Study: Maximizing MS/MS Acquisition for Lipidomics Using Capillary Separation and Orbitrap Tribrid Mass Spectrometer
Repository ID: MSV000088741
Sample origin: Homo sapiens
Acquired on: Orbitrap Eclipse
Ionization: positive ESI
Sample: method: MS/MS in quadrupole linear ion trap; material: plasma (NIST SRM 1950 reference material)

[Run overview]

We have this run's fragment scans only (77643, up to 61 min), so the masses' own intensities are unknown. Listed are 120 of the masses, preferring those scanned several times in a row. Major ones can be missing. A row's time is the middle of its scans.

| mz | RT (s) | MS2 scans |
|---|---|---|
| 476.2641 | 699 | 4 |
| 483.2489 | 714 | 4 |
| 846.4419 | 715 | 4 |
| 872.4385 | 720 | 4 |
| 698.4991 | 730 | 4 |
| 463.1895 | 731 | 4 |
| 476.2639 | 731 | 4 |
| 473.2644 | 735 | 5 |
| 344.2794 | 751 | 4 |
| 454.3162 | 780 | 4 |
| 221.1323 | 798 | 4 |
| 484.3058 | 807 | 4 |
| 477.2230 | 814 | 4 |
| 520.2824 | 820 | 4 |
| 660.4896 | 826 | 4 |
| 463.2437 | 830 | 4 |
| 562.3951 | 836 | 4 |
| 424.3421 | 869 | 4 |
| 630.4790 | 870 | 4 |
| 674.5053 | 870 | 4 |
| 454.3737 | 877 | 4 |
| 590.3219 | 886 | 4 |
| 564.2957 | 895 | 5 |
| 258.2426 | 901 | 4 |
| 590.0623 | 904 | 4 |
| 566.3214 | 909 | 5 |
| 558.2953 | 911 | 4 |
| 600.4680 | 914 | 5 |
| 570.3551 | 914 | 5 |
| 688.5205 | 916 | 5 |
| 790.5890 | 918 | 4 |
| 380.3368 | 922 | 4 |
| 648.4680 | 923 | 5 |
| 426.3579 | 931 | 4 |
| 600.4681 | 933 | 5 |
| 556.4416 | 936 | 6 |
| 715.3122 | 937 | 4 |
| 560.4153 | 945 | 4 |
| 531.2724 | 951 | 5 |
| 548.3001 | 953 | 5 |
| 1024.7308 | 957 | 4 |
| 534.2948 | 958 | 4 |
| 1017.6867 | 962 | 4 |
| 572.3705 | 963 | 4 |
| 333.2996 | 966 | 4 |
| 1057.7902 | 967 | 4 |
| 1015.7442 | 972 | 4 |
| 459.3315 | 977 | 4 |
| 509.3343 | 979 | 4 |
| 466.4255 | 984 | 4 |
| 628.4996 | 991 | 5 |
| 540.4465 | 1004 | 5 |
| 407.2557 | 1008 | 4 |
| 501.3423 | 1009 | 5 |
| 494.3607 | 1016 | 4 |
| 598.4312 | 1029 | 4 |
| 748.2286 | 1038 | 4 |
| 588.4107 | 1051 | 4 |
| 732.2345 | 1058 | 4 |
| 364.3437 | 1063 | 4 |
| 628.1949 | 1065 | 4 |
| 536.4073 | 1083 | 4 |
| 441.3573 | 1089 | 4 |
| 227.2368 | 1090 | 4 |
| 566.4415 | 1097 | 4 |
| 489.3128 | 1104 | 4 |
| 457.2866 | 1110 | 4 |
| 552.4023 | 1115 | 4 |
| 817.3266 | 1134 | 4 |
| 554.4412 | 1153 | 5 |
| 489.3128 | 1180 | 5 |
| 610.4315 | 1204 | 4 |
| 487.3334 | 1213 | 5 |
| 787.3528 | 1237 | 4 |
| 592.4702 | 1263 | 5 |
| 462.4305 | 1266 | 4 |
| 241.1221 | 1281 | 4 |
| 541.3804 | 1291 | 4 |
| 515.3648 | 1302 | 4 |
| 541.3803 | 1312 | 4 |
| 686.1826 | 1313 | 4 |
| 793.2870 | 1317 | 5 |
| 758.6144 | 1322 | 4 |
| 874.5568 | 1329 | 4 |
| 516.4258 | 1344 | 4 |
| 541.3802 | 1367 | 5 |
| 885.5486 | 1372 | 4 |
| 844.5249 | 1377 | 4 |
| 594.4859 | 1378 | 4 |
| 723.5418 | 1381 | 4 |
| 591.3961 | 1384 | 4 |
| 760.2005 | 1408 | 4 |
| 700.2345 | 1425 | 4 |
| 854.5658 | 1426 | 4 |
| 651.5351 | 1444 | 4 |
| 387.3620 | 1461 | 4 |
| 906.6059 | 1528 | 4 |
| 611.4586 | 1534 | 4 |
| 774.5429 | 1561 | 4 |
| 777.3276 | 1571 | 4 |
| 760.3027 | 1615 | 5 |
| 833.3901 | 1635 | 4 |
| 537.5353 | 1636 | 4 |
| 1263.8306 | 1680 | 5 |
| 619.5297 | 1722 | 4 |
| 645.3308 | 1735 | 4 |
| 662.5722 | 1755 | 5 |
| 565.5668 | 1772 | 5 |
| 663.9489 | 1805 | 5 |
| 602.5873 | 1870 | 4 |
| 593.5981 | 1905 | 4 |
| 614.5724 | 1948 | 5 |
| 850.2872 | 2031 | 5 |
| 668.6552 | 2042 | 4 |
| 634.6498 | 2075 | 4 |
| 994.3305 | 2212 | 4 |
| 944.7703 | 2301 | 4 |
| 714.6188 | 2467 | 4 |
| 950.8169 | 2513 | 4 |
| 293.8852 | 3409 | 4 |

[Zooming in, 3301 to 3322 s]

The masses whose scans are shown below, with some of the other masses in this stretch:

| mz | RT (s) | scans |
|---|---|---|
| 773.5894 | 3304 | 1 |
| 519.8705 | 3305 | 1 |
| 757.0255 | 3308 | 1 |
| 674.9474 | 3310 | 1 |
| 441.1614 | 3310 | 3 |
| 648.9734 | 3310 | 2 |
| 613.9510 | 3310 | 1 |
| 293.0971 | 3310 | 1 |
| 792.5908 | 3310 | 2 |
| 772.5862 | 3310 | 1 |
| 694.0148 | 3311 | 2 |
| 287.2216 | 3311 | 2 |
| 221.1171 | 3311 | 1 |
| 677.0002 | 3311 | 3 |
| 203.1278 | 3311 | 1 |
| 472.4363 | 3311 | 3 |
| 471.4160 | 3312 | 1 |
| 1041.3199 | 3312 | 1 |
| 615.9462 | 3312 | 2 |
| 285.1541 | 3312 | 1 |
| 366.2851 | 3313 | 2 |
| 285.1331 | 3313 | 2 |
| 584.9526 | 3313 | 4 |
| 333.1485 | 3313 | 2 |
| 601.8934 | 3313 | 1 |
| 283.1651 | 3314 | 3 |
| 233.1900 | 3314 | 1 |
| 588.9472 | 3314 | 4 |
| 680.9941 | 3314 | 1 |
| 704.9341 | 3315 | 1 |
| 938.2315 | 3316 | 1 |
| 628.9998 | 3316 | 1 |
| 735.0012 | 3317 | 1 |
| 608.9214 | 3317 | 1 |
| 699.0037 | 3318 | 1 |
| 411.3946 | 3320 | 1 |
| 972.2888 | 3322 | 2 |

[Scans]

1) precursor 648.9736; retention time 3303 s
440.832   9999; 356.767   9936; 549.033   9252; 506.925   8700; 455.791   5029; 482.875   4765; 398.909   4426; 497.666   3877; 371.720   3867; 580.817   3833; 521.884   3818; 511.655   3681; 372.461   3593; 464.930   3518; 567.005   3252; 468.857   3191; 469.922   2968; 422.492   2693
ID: Likely inorganic or metal-containing ion.

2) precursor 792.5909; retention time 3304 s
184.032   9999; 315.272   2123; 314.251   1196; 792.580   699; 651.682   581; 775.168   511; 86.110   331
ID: Best ion formula, uncertain: C46H83NO7P+.

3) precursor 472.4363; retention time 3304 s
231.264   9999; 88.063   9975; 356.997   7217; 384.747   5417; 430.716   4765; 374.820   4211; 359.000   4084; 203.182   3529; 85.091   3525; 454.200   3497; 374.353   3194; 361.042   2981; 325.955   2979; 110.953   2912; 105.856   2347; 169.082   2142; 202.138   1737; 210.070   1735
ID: Best ion formula, uncertain: C28H58NO4+. Some main peaks are unassigned, so the spectrum may be mixed.

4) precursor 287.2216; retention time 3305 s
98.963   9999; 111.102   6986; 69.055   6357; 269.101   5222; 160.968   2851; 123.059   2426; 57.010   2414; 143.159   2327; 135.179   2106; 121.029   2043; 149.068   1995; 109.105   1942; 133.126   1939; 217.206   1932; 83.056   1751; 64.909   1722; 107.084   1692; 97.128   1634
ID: Best ion formula, uncertain: C16H31O4+. This scan alone may not settle the call. Some main peaks are unassigned, so the spectrum may be mixed.

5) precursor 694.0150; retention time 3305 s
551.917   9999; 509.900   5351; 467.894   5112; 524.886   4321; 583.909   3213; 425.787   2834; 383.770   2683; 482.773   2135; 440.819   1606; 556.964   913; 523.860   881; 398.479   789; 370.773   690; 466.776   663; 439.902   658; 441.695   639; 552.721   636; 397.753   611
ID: Likely inorganic or metal-containing ion.

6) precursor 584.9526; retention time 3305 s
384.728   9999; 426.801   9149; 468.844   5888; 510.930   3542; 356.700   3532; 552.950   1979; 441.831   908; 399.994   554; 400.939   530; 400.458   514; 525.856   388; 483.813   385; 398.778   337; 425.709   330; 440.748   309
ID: Likely inorganic or metal-containing ion.

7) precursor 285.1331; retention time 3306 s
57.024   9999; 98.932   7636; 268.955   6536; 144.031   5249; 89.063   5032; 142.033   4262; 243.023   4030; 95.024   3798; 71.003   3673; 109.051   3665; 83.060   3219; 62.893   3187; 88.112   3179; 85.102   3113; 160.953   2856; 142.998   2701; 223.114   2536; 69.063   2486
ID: No formula scored well. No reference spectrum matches.

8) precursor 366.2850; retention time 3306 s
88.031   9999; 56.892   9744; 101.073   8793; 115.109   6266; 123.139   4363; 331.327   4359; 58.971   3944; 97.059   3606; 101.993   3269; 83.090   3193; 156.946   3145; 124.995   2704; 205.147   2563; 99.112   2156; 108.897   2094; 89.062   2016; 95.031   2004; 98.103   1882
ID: Best ion formula, uncertain: C18H40NO6+. Some main peaks are unassigned, so the spectrum may be mixed.

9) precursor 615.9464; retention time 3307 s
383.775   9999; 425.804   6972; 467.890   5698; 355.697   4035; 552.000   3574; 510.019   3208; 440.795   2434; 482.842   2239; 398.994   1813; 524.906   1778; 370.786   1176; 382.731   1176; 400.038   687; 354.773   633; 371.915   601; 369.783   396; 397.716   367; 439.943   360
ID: Likely inorganic or metal-containing ion.

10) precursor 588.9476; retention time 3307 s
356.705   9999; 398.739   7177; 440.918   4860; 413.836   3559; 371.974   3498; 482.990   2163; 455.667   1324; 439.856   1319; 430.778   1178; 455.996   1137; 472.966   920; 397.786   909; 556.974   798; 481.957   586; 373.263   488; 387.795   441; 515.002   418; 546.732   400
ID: Likely inorganic or metal-containing ion.

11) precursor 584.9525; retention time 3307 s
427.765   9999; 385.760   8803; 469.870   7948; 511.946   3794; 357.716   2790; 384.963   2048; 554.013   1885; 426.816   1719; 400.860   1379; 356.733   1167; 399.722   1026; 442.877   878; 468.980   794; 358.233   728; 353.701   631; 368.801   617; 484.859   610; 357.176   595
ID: Likely inorganic or metal-containing ion.

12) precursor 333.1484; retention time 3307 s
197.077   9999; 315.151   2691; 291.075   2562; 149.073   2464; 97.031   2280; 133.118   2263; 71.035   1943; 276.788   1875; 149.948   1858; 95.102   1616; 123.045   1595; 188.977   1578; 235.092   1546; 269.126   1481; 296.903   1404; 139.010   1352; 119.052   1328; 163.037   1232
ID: No formula scored well. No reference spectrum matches.

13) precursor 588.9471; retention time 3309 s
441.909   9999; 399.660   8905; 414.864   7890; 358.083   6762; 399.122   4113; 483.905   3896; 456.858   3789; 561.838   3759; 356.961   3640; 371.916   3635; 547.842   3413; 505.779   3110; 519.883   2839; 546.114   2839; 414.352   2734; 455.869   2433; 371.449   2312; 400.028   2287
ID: Likely inorganic or metal-containing ion.

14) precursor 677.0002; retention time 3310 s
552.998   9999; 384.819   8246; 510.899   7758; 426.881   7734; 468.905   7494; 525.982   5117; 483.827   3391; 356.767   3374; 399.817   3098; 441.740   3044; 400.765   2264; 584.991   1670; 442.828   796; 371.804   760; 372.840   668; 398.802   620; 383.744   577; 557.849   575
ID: Likely inorganic or metal-containing ion.

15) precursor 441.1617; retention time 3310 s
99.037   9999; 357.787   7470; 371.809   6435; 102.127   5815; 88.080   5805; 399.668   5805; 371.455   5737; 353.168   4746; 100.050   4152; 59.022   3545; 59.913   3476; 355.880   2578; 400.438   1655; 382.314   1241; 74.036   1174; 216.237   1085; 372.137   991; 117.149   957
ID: No formula scored well. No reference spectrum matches.

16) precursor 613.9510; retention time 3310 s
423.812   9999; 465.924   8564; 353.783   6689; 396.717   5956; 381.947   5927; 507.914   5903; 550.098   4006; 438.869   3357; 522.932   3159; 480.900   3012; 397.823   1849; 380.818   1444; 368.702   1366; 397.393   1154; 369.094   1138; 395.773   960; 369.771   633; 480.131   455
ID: Likely inorganic or metal-containing ion.

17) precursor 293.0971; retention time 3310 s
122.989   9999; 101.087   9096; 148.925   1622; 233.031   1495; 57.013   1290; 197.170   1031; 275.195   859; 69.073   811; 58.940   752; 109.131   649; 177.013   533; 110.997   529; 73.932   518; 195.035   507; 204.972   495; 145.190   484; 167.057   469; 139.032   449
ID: Best ion formula, uncertain: C19H14FO2+. This spectrum alone may not be enough to confirm it.

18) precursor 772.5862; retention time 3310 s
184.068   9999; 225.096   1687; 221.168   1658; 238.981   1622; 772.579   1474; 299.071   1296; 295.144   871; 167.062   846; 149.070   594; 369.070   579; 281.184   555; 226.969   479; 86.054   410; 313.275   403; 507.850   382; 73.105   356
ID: Best ion formula, uncertain: C43H83NO8P+. Some main peaks are unassigned, so the spectrum may be mixed.

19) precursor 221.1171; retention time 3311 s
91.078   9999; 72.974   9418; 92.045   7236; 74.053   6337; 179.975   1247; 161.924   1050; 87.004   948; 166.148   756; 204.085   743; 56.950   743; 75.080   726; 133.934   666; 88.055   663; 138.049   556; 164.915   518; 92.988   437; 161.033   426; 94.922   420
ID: Best ion formula, uncertain: C13H17O3+. This scan alone may not settle the call. Some main peaks are unassigned, so the spectrum may be mixed.

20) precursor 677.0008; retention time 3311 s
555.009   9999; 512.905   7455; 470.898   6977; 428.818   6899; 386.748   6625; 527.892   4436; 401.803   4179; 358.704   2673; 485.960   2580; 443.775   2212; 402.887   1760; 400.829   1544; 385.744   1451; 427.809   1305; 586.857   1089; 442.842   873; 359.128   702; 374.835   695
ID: Likely inorganic or metal-containing ion.

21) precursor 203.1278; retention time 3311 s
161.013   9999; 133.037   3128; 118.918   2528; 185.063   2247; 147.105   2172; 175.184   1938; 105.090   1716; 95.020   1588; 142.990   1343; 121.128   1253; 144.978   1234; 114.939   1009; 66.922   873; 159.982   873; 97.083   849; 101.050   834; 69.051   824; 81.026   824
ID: Best ion formula, uncertain: C10H19O4+. Some main peaks are unassigned, so the spectrum may be mixed.

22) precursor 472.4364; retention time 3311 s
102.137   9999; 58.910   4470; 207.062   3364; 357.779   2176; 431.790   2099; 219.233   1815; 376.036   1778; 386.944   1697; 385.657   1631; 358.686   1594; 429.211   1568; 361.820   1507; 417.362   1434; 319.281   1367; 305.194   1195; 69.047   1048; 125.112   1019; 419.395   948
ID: Best ion formula, uncertain: C28H58NO4+. This scan alone may not settle the call. Some main peaks are unassigned, so the spectrum may be mixed.

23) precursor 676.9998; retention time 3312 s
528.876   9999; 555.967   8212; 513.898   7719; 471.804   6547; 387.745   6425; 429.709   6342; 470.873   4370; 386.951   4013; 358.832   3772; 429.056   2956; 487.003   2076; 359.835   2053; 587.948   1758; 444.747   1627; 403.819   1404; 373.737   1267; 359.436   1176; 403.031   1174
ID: Likely inorganic or metal-containing ion.

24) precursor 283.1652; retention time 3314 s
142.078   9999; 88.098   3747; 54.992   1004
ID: Best ion formula, uncertain: C14H23N2O4+. This scan alone may not settle the call.
Peaks: 142.078 = C11H10+•
Chance of each structure for C7H11NO2 [2M+H]+: 1-morpholin-4-ylprop-2-en-1-one, C=CC(=O)N1CCOCC1 0.24 | something else 0.76

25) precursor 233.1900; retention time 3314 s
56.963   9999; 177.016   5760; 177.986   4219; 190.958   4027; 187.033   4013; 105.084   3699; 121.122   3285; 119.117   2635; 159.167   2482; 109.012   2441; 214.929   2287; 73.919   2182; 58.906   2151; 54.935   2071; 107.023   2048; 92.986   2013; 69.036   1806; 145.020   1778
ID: Best ion formula, uncertain: C16H25O+. Some main peaks are unassigned, so the spectrum may be mixed.

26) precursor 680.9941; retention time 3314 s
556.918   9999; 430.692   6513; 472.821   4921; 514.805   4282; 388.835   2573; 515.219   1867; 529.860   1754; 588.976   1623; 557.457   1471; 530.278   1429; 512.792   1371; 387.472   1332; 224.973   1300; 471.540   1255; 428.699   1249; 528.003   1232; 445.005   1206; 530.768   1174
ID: Likely inorganic or metal-containing ion.

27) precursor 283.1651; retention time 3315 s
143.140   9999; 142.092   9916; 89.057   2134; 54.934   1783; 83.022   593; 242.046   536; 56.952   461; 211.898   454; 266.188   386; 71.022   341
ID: Best ion formula, uncertain: C14H23N2O4+. This scan alone may not settle the call. Some main peaks are unassigned, so the spectrum may be mixed.

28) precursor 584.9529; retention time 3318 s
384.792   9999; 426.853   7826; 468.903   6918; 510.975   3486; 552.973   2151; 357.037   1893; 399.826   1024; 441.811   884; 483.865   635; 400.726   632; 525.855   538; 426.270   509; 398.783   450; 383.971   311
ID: Likely inorganic or metal-containing ion.

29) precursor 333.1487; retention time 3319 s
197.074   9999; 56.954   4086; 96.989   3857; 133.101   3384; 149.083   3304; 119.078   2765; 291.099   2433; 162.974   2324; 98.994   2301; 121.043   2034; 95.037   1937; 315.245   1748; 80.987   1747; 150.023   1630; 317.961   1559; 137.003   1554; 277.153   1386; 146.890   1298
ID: No formula scored well. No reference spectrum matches.

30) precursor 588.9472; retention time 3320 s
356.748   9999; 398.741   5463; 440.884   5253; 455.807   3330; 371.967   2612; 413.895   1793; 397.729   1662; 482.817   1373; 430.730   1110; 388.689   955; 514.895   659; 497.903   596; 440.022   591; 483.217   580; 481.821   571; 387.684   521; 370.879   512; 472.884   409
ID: Likely inorganic or metal-containing ion.

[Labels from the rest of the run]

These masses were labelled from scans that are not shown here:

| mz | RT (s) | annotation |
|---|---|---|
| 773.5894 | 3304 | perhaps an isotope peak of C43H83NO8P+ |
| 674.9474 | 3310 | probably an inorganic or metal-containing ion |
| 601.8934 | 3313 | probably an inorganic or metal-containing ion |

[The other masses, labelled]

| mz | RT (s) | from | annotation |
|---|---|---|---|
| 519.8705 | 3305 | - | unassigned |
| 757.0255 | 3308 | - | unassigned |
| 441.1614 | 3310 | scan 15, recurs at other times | unassigned (perhaps background, or a peak's tail) |
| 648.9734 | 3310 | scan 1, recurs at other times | probably an inorganic or metal-containing ion (perhaps background, or a peak's tail) |
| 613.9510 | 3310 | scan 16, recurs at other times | probably an inorganic or metal-containing ion (perhaps background, or a peak's tail) |
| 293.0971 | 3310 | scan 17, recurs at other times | tentatively C19H14FO2+ (perhaps background, or a peak's tail) |
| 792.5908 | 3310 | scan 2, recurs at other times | tentatively C46H83NO7P+ (perhaps background, or a peak's tail) |
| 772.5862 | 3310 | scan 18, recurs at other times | tentatively C43H83NO8P+ (the spectrum may be mixed) (perhaps background, or a peak's tail) |
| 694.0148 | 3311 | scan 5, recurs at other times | probably an inorganic or metal-containing ion (perhaps background, or a peak's tail) |
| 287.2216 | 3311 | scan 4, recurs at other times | tentatively C16H31O4+ (the spectrum may be mixed) (perhaps background, or a peak's tail) |
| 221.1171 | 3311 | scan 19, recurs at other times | tentatively C13H17O3+ (the spectrum may be mixed) (perhaps background, or a peak's tail) |
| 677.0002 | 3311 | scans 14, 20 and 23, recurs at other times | probably an inorganic or metal-containing ion (perhaps background, or a peak's tail) |
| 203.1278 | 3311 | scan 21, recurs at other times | tentatively C10H19O4+ (the spectrum may be mixed) (perhaps background, or a peak's tail) |
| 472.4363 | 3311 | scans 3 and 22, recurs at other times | tentatively C28H58NO4+ (the spectrum may be mixed) (perhaps background, or a peak's tail) |
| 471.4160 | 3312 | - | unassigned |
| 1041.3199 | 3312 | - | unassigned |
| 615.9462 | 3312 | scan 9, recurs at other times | probably an inorganic or metal-containing ion (perhaps background, or a peak's tail) |
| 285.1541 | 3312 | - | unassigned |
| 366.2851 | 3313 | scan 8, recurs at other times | tentatively C18H40NO6+ (the spectrum may be mixed) (perhaps background, or a peak's tail) |
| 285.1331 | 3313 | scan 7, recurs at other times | unassigned (perhaps background, or a peak's tail) |
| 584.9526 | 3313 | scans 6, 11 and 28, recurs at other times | probably an inorganic or metal-containing ion (perhaps background, or a peak's tail) |
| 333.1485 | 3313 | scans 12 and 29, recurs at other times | unassigned (perhaps background, or a peak's tail) |
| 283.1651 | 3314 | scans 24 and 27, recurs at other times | tentatively C14H23N2O4+ (perhaps background, or a peak's tail) |
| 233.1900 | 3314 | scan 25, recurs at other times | tentatively C16H25O+ (the spectrum may be mixed) (perhaps background, or a peak's tail) |
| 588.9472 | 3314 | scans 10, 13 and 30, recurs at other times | probably an inorganic or metal-containing ion (perhaps background, or a peak's tail) |
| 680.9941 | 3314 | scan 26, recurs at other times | probably an inorganic or metal-containing ion (perhaps background, or a peak's tail) |
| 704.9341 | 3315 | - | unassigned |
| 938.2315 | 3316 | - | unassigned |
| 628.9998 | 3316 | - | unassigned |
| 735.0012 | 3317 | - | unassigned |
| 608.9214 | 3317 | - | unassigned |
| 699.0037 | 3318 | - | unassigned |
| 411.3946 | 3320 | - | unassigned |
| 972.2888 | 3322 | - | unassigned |